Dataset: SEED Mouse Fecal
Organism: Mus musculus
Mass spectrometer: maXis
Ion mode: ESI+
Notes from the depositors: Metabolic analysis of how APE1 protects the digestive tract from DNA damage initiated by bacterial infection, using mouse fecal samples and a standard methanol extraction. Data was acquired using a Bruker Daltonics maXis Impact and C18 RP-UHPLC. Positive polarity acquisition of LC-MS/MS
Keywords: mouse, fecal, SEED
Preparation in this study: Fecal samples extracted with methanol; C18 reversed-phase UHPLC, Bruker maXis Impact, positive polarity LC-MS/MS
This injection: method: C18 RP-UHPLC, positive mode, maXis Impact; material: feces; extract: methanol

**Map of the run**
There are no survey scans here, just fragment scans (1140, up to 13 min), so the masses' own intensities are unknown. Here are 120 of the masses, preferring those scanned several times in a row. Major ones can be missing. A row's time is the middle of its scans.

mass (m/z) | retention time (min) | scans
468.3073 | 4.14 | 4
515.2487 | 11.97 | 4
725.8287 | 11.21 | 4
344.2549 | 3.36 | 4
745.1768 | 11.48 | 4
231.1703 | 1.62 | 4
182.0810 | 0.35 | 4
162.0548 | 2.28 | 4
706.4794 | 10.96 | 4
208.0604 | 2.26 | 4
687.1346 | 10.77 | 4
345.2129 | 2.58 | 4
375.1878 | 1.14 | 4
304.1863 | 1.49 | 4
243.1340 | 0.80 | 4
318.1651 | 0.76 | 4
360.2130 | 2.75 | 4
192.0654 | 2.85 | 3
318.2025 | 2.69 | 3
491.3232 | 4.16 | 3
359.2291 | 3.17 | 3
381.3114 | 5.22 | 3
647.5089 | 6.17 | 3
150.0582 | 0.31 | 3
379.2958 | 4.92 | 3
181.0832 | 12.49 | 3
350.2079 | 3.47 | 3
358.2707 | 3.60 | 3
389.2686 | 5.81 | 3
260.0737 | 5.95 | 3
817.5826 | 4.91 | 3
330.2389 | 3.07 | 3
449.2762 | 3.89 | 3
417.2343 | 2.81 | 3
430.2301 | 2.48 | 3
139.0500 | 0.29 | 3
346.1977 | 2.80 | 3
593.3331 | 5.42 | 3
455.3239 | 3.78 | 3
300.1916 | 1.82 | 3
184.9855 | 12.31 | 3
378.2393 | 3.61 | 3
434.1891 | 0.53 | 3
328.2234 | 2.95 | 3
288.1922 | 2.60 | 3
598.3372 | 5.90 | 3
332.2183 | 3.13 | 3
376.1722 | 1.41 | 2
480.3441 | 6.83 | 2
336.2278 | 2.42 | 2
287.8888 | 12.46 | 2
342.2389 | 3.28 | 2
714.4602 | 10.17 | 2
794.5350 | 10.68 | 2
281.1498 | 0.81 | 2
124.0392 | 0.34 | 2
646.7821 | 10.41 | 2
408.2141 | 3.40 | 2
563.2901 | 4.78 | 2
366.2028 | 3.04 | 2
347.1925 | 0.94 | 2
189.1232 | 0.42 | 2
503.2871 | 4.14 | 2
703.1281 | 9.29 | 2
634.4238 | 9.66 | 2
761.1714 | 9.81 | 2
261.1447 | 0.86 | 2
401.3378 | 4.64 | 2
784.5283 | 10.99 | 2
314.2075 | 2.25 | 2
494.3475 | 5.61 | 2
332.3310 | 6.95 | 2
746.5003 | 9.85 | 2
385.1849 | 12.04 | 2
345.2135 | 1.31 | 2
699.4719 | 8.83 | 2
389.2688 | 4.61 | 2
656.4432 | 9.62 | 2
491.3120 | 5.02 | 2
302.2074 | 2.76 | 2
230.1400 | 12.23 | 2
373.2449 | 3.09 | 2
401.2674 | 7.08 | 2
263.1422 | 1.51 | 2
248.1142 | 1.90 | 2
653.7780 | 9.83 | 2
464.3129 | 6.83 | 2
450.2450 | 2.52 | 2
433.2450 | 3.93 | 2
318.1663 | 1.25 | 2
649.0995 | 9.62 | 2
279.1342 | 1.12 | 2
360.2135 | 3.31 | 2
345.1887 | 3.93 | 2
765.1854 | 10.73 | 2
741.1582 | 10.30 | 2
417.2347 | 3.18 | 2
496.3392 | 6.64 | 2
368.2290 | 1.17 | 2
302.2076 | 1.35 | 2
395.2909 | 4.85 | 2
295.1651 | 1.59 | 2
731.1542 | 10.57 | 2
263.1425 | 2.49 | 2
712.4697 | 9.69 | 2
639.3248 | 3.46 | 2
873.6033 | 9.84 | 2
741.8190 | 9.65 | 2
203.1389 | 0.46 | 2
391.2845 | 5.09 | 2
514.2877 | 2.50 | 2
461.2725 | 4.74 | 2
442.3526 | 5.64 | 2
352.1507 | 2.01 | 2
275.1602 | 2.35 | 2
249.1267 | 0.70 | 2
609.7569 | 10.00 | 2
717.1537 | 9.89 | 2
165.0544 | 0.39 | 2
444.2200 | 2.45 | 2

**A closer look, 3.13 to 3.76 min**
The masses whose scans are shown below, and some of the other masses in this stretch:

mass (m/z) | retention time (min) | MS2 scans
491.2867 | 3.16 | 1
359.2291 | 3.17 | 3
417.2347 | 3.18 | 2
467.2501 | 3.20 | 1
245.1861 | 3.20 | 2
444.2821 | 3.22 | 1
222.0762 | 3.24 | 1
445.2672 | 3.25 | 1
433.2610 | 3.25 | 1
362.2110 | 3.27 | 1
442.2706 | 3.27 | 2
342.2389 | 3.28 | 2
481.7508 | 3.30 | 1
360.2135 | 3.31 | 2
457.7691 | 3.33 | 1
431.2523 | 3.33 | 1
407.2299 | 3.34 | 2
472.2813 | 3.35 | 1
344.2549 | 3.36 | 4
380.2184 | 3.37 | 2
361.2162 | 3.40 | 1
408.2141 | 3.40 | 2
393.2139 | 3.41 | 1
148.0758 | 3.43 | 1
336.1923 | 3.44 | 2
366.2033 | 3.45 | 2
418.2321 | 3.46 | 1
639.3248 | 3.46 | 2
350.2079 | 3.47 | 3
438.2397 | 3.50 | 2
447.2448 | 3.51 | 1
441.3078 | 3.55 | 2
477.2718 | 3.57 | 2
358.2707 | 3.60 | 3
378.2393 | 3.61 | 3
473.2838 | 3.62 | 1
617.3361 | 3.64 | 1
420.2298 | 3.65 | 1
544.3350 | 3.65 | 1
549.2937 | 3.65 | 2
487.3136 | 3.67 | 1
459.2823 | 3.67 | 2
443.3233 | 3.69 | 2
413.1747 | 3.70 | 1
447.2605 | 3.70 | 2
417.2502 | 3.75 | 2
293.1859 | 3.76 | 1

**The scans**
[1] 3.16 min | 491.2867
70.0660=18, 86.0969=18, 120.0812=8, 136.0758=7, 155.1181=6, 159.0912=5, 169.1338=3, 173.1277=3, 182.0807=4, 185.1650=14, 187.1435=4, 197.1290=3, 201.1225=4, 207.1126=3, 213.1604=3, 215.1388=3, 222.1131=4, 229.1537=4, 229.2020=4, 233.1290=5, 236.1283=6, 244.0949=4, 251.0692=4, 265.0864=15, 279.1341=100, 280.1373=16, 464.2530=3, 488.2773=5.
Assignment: Ion C25H39N4O6+, likely [M+H]+ of C25H38N4O6; structure open.
Fragment ions: m/z 279.1341 C14H19N2O4+; m/z 265.0864 C17H13O3+; m/z 236.1283 C13H18NO3+; m/z 233.1290 C13H17N2O2+; m/z 185.1650 C10H21N2O+; m/z 182.0807 C9H12NO3+; m/z 159.0912 C10H11N2+; m/z 155.1181 C8H15N2O+; m/z 136.0758 C8H10NO+; m/z 120.0812 C8H10N+; m/z 86.0969 C5H12N+; m/z 70.0660 C4H8N+

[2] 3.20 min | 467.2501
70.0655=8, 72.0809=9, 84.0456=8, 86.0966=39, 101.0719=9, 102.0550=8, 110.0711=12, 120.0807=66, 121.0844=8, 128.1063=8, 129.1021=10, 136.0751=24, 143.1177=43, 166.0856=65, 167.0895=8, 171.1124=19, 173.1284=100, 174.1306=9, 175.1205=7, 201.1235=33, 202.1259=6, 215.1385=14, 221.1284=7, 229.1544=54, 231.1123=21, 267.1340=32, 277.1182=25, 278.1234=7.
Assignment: Ion C22H35N4O7+, likely [M+H]+ of C22H34N4O7; structure open.
Ranked candidates for C22H34N4O7 [M+H]+: 0.07 CC(C)CC(NC(=O)C(N)CO)C(=O)NC(C(=O)NC(Cc1ccccc1)C(=O)O)C(C)O (in silico); 0.05 CCC(C)C(NC(=O)C(N)CO)C(=O)NC(C(=O)NC(Cc1ccccc1)C(=O)O)C(C)O (in silico); 0.88 not listed
Fragment ions: m/z 277.1182 C14H17N2O4+; m/z 267.1340 C13H19N2O4+; m/z 231.1123 C13H15N2O2+; m/z 229.1544 C11H21N2O3+; m/z 221.1284 C12H17N2O2+; m/z 215.1385 C10H19N2O3+; m/z 201.1235 C9H17N2O3+; m/z 173.1284 C8H17N2O2+; m/z 171.1124 C8H15N2O2+; m/z 166.0856 C9H12NO2+; m/z 143.1177 C7H15N2O+; m/z 136.0751 C8H10NO+; m/z 129.1021 C6H13N2O+; m/z 128.1063 C7H14NO+; m/z 120.0807 C8H10N+; m/z 110.0711 C5H8N3+; m/z 102.0550 C4H8NO2+; m/z 86.0966 C5H12N+; m/z 72.0809 C4H10N+; m/z 70.0655 C4H8N+

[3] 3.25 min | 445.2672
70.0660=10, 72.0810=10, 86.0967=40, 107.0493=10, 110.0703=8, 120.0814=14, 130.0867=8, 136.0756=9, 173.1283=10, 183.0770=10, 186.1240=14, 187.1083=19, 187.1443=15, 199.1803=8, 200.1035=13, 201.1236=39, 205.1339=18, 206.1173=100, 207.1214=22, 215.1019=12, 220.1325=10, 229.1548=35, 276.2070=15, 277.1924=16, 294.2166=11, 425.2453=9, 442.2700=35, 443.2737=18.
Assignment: Ion C20H37N4O7+, likely [M+H]+ of C20H36N4O7; structure open. A better scan would help confirm this.
Fragment ions: m/z 294.2166 C16H28N3O2+; m/z 276.2070 C16H26N3O+; m/z 229.1548 C11H21N2O3+; m/z 220.1325 C13H18NO2+; m/z 215.1019 C9H15N2O4+; m/z 206.1173 C12H16NO2+; m/z 205.1339 C12H17N2O+; m/z 201.1236 C9H17N2O3+; m/z 200.1035 C8H14N3O3+; m/z 199.1803 C11H23N2O+; m/z 187.1443 C9H19N2O2+; m/z 187.1083 C8H15N2O3+; m/z 186.1240 C8H16N3O2+; m/z 183.0770 C8H11N2O3+; m/z 173.1283 C8H17N2O2+; m/z 136.0756 C8H10NO+; m/z 130.0867 C6H12NO2+; m/z 120.0814 C8H10N+; m/z 110.0703 C5H8N3+; m/z 107.0493 C7H7O+; m/z 86.0967 C5H12N+; m/z 72.0810 C4H10N+; m/z 70.0660 C4H8N+

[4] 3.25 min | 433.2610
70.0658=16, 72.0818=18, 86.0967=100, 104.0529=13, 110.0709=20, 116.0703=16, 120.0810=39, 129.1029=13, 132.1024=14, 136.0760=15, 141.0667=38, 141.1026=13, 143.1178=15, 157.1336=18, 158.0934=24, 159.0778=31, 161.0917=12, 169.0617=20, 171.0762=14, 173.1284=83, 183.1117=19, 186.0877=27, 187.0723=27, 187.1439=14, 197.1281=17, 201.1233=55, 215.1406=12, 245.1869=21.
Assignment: By mass alone: 173.1284 C8H17N2O2+, 171.0762 C7H11N2O3+, 161.0917 C6H13N2O3+, 157.1336 C8H17N2O+, 143.1178 C7H15N2O+, 141.1026 C7H13N2O+, 136.0760 C8H10NO+, 132.1024 C6H14NO2+, 129.1029 C6H13N2O+, 120.0810 C8H10N+, 116.0703 C5H10NO2+, 110.0709 C5H8N3+, 86.0967 C5H12N+, 70.0658 C4H8N+. Often a marker: 136.0760 (tyrosine immonium), 120.0810 (phenylalanine immonium), 110.0709 (histidine immonium); isomers are possible. No confident formula. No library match.

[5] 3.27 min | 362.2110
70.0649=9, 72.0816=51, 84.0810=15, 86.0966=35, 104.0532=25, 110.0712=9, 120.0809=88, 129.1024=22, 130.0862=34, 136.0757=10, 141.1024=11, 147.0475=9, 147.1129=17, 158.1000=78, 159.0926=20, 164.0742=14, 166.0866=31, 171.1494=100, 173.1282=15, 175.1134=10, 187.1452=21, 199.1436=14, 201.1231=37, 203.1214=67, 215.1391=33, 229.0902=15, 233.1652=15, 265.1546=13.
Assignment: Ion C16H32N3O4S+, likely [M+H]+ of C16H31N3O4S; structure open.
Fragment ions: m/z 265.1546 C14H21N2O3+; m/z 233.1652 C14H21N2O+; m/z 229.0902 C11H17O3S+; m/z 215.1391 C10H19N2O3+; m/z 203.1214 C9H19N2OS+; m/z 201.1231 C9H17N2O3+; m/z 199.1436 C10H19N2O2+; m/z 173.1282 C8H17N2O2+; m/z 171.1494 C9H19N2O+; m/z 166.0866 C9H12NO2+; m/z 164.0742 C6H14NO2S+; m/z 158.1000 C8H16NS+; m/z 147.1129 C6H15N2O2+; m/z 147.0475 C6H11O2S+; m/z 141.1024 C7H13N2O+; m/z 136.0757 C8H10NO+; m/z 130.0862 C6H12NO2+; m/z 129.1024 C6H13N2O+; m/z 120.0809 C8H10N+; m/z 110.0712 C5H8N3+; m/z 104.0532 C4H10NS+; m/z 86.0966 C5H12N+; m/z 84.0810 C5H10N+; m/z 72.0816 C4H10N+; m/z 70.0649 C4H8N+

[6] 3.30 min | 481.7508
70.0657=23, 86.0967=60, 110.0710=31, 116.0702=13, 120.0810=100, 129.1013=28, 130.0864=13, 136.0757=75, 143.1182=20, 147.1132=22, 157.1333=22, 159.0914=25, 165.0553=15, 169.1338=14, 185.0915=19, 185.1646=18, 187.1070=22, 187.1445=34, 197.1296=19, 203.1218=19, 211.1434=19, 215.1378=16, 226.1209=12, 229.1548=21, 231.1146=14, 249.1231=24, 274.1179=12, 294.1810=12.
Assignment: By mass alone: 169.1338 C9H17N2O+, 159.0914 C10H11N2+, 143.1182 C7H15N2O+, 136.0757 C8H10NO+, 130.0864 C6H12NO2+, 120.0810 C8H10N+, 116.0702 C5H10NO2+, 110.0710 C5H8N3+, 86.0967 C5H12N+, 70.0657 C4H8N+. Often a marker: 159.0914 (tryptophan immonium), 136.0757 (tyrosine immonium), 120.0810 (phenylalanine immonium); isomers are possible. No confident formula. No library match.

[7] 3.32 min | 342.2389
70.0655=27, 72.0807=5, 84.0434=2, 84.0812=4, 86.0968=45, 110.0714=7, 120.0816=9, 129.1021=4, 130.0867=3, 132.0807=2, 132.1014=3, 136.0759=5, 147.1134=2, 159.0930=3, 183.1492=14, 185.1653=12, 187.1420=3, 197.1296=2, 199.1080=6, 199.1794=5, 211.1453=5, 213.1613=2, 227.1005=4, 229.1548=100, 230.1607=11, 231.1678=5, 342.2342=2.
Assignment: Formula C17H31N3O4, ion [M+H]+. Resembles diprotin A (CCC(C)C(N)C(=O)N1CCCC1C(=O)NC(C(=O)O)C(C)CC) but not peak for peak; possibly an isomer.
Fragment ions: m/z 229.1548 C11H21N2O3+; m/z 183.1492 C10H19N2O+; m/z 132.1014 C6H14NO2+; m/z 129.1021 C6H13N2O+; m/z 86.0968 C5H12N+; m/z 84.0812 C5H10N+; m/z 84.0434 C4H6NO+; m/z 72.0807 C4H10N+; m/z 70.0655 C4H8N+

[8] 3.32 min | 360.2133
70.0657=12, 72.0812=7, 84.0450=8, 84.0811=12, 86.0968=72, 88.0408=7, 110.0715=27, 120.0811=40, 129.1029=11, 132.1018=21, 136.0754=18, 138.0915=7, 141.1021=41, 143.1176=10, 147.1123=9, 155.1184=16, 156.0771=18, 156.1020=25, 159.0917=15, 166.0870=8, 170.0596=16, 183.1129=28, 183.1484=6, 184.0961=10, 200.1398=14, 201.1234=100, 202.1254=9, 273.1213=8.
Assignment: Ion C16H30N3O6+, likely [M+H]+ of C16H29N3O6; structure open.
Fragment ions: m/z 201.1234 C9H17N2O3+; m/z 200.1398 C9H18N3O2+; m/z 184.0961 C9H14NO3+; m/z 183.1484 C10H19N2O+; m/z 183.1129 C9H15N2O2+; m/z 170.0596 C11H8NO+; m/z 166.0870 C9H12NO2+; m/z 159.0917 C10H11N2+; m/z 156.1020 C8H14NO2+; m/z 156.0771 C6H10N3O2+; m/z 155.1184 C8H15N2O+; m/z 147.1123 C6H15N2O2+; m/z 143.1176 C7H15N2O+; m/z 141.1021 C7H13N2O+; m/z 138.0915 C8H12NO+; m/z 136.0754 C8H10NO+; m/z 132.1018 C6H14NO2+; m/z 129.1029 C6H13N2O+; m/z 120.0811 C8H10N+; m/z 110.0715 C5H8N3+; m/z 86.0968 C5H12N+; m/z 84.0811 C5H10N+; m/z 84.0450 C4H6NO+; m/z 72.0812 C4H10N+; m/z 70.0657 C4H8N+

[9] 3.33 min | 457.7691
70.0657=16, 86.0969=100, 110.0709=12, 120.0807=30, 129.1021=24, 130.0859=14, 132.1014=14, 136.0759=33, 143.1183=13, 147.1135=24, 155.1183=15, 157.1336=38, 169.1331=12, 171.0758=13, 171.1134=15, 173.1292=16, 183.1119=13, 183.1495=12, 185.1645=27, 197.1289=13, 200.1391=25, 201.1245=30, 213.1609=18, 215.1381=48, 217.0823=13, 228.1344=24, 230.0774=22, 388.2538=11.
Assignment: By mass alone: 171.0758 C7H11N2O3+, 157.1336 C8H17N2O+, 155.1183 C8H15N2O+, 143.1183 C7H15N2O+, 136.0759 C8H10NO+, 129.1021 C6H13N2O+, 120.0807 C8H10N+, 110.0709 C5H8N3+, 86.0969 C5H12N+, 70.0657 C4H8N+. Often a marker: 136.0759 (tyrosine immonium), 120.0807 (phenylalanine immonium), 86.0969 (leucine or isoleucine immonium); isomers are possible. No confident formula. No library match.

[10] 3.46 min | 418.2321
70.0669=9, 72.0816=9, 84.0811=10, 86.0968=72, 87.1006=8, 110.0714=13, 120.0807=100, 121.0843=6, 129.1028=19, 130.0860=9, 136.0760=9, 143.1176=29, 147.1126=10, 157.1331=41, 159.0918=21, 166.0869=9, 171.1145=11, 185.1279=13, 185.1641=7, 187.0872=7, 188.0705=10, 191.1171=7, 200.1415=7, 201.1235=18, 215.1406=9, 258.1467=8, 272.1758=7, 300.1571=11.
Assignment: By mass alone: 166.0869 C9H12NO2+, 159.0918 C10H11N2+, 147.1126 C6H15N2O2+, 136.0760 C8H10NO+, 129.1028 C6H13N2O+, 120.0807 C8H10N+, 86.0968 C5H12N+, 84.0811 C5H10N+. Often a marker: 159.0918 (tryptophan immonium), 120.0807 (phenylalanine immonium), 86.0968 (leucine or isoleucine immonium); isomers are possible. No confident formula. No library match.

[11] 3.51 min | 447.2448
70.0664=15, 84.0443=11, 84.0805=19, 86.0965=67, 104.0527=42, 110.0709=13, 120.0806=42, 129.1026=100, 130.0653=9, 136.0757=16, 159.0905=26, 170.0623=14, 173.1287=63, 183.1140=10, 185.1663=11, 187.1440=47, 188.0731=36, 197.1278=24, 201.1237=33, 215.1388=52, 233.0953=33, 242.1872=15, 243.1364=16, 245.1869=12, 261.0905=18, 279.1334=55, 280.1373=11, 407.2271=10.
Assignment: By mass alone: 136.0757 C8H10NO+, 130.0653 C9H8N+, 129.1026 C6H13N2O+, 120.0806 C8H10N+, 110.0709 C5H8N3+, 86.0965 C5H12N+, 84.0805 C5H10N+, 84.0443 C4H6NO+. Often a marker: 136.0757 (tyrosine immonium), 120.0806 (phenylalanine immonium), 86.0965 (leucine or isoleucine immonium); isomers are possible. No confident formula. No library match.

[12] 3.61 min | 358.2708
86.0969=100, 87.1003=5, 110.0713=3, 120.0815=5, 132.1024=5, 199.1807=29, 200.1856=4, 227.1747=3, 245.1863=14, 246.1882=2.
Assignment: Ion C18H36N3O4+, likely [M+H]+ of C18H35N3O4; structure open.
Ranked candidates for C18H35N3O4 [M+H]+: 0.15 Leu-leu-leu, CC(C)CC(N)C(=O)NC(CC(C)C)C(=O)NC(CC(C)C)C(=O)O; 0.04 Ile-Ile-Ile, CCC(C)C(N)C(=O)NC(C(=O)NC(C(=O)O)C(C)CC)C(C)CC; 0.81 not listed
Fragment ions: m/z 245.1863 C12H25N2O3+; m/z 199.1807 C11H23N2O+; m/z 132.1024 C6H14NO2+; m/z 120.0815 C8H10N+; m/z 86.0969 C5H12N+

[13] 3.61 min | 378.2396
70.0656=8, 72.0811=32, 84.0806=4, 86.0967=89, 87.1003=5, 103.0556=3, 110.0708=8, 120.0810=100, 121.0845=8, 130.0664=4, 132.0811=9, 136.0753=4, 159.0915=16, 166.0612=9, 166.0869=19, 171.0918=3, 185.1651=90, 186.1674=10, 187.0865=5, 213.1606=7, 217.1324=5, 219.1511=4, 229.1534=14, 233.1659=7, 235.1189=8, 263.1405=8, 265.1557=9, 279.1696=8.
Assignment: Ion C20H32N3O4+, likely [M+H]+ of C20H31N3O4; structure open.
Ranked candidates for C20H31N3O4 [M+H]+: 0.19 Val-Leu-Phe, CC(C)CC(NC(=O)C(N)C(C)C)C(=O)NC(Cc1ccccc1)C(=O)O; 0.08 Val-Ile-Phe, CCC(C)C(NC(=O)C(N)C(C)C)C(=O)NC(Cc1ccccc1)C(=O)O; 0.73 not listed
Fragment ions: m/z 279.1696 C15H23N2O3+ loss of C5H9NO; m/z 265.1557 C14H21N2O3+; m/z 229.1534 C11H21N2O3+; m/z 217.1324 C13H17N2O+; m/z 213.1606 C11H21N2O2+; m/z 187.0865 C11H11N2O+; m/z 185.1651 C10H21N2O+; m/z 166.0869 C9H12NO2+; m/z 166.0612 C7H8N3O2+; m/z 159.0915 C10H11N2+; m/z 132.0811 C9H10N+; m/z 120.0810 C8H10N+; m/z 110.0708 C5H8N3+; m/z 86.0967 C5H12N+; m/z 72.0811 C4H10N+; m/z 70.0656 C4H8N+

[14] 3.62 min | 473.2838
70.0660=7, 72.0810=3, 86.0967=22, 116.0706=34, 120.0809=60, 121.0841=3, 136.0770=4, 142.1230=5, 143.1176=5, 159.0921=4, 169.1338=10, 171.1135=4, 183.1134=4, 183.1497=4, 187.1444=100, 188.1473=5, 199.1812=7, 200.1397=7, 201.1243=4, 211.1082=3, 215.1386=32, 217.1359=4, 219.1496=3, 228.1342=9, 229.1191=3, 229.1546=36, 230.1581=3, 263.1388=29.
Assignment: By mass alone: 169.1338 C9H17N2O+, 120.0809 C8H10N+, 116.0706 C5H10NO2+, 86.0967 C5H12N+. Often a marker: 120.0809 (phenylalanine immonium), 86.0967 (leucine or isoleucine immonium); isomers are possible. No confident formula. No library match.

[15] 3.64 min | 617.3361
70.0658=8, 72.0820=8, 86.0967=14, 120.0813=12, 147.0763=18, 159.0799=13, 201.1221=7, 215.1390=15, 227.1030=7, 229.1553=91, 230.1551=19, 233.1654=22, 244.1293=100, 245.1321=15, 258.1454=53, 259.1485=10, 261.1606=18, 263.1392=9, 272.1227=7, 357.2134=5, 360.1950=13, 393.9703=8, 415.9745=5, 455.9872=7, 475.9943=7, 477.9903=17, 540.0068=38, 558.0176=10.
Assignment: By mass alone: 147.0763 C5H11N2O3+, 120.0813 C8H10N+, 86.0967 C5H12N+, 70.0658 C4H8N+. No confident formula. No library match.

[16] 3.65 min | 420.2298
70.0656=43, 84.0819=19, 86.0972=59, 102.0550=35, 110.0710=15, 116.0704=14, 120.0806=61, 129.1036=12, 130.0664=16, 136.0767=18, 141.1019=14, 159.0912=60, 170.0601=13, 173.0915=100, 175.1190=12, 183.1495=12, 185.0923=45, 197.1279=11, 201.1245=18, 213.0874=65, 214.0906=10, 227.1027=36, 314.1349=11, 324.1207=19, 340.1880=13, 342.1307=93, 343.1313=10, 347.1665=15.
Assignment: By mass alone: 173.0915 C7H13N2O3+, 159.0912 C10H11N2+, 120.0806 C8H10N+, 116.0704 C5H10NO2+, 110.0710 C5H8N3+, 102.0550 C4H8NO2+, 70.0656 C4H8N+. Often a marker: 159.0912 (tryptophan immonium), 120.0806 (phenylalanine immonium), 110.0710 (histidine immonium); isomers are possible. No confident formula. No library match.

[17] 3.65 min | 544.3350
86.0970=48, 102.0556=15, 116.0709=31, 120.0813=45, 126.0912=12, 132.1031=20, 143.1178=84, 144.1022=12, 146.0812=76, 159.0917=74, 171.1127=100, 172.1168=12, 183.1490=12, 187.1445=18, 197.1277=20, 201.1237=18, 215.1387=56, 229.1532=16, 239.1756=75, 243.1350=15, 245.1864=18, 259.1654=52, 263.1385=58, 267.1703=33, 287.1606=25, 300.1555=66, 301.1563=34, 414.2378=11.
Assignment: By mass alone: 171.1127 C8H15N2O2+, 159.0917 C10H11N2+, 146.0812 C6H12NO3+, 144.1022 C7H14NO2+, 143.1178 C7H15N2O+, 126.0912 C7H12NO+, 120.0813 C8H10N+, 116.0709 C5H10NO2+, 102.0556 C4H8NO2+, 86.0970 C5H12N+. Often a marker: 159.0917 (tryptophan immonium), 120.0813 (phenylalanine immonium), 86.0970 (leucine or isoleucine immonium); isomers are possible. No confident formula. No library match.

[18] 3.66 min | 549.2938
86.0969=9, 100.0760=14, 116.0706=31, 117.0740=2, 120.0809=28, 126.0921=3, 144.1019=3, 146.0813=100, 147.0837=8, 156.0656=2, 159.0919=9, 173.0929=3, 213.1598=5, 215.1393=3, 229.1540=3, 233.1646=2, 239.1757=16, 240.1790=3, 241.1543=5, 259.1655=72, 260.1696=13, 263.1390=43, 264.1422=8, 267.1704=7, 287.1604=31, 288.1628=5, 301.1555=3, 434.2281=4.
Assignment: Tentative composition C27H41N4O8+.
Fragment ions: m/z 434.2281 C22H32N3O6+; m/z 287.1604 C13H23N2O5+; m/z 267.1704 C14H23N2O3+; m/z 263.1390 C14H19N2O3+; m/z 259.1655 C12H23N2O4+; m/z 241.1543 C12H21N2O3+; m/z 239.1757 C13H23N2O2+; m/z 213.1598 C11H21N2O2+; m/z 159.0919 C10H11N2+; m/z 146.0813 C6H12NO3+; m/z 120.0809 C8H10N+; m/z 116.0706 C5H10NO2+; m/z 100.0760 C5H10NO+; m/z 86.0969 C5H12N+

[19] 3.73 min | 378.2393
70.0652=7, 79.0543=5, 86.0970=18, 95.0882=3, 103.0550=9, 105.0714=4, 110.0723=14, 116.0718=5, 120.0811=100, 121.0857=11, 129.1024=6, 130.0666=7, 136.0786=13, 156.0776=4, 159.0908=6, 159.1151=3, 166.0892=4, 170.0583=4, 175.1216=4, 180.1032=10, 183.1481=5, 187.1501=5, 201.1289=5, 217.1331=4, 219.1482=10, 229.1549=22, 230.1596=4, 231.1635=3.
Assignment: [M+H]+ of C20H31N3O4; a weak lead is Phe-Leu-Val, CC(C)CC(NC(=O)C(N)Cc1ccccc1)C(=O)NC(C(=O)O)C(C)C or something close to it.
Fragment ions: m/z 229.1549 C11H21N2O3+; m/z 219.1482 C13H19N2O+; m/z 217.1331 C13H17N2O+; m/z 183.1481 C10H19N2O+; m/z 159.0908 C10H11N2+; m/z 129.1024 C6H13N2O+; m/z 120.0811 C8H10N+; m/z 103.0550 C8H7+; m/z 86.0970 C5H12N+; m/z 79.0543 C6H7+; m/z 70.0652 C4H8N+

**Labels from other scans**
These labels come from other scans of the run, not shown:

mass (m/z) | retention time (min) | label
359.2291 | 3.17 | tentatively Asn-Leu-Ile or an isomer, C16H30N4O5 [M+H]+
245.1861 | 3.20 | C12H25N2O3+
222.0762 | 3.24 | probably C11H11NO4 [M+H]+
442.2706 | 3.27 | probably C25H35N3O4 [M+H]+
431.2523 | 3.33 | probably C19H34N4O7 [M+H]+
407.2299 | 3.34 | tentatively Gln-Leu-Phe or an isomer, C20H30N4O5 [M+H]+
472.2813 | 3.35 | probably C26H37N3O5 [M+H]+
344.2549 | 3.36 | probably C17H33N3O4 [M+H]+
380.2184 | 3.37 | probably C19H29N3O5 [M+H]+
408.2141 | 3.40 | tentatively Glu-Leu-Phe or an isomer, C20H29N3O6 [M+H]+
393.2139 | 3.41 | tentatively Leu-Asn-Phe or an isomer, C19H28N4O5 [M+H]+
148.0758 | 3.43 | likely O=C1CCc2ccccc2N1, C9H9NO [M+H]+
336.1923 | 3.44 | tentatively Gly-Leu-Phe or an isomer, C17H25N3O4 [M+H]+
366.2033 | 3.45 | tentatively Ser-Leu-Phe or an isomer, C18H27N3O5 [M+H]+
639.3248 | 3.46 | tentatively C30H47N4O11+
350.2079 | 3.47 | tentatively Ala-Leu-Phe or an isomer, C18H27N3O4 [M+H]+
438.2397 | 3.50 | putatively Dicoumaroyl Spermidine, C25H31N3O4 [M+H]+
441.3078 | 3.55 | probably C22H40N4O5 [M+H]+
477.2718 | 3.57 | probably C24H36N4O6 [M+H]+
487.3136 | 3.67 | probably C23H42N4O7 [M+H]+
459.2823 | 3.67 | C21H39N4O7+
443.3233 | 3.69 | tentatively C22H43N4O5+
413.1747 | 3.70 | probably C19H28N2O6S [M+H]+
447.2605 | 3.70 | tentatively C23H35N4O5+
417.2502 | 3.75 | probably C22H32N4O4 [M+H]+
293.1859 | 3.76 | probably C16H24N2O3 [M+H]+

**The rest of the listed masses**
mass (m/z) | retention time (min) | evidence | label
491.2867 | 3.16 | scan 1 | probably C25H38N4O6 [M+H]+
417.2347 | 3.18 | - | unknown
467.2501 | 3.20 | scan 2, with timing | probably C22H34N4O7 [M+H]+, though it may just be [M+Na]+ of the molecule that gives 445.2672 (C20H36N4O7)
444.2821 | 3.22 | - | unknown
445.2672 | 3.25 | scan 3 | probably C20H36N4O7 [M+H]+
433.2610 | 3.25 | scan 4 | unknown
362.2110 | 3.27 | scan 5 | probably C16H31N3O4S [M+H]+
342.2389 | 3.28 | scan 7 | tentatively diprotin A or an isomer, C17H31N3O4 [M+H]+
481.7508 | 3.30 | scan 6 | unknown
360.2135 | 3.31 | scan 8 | probably C16H29N3O6 [M+H]+
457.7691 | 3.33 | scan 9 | unknown
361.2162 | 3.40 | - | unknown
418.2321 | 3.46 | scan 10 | unknown
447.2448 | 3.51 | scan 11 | unknown
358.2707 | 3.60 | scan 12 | probably C18H35N3O4 [M+H]+
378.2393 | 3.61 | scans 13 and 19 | tentatively Phe-Leu-Val or an isomer, C20H31N3O4 [M+H]+
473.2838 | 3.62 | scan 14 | unknown
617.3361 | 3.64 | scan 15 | unknown
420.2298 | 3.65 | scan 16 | unknown
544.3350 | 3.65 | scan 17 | unknown
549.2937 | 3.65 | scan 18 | tentatively C27H41N4O8+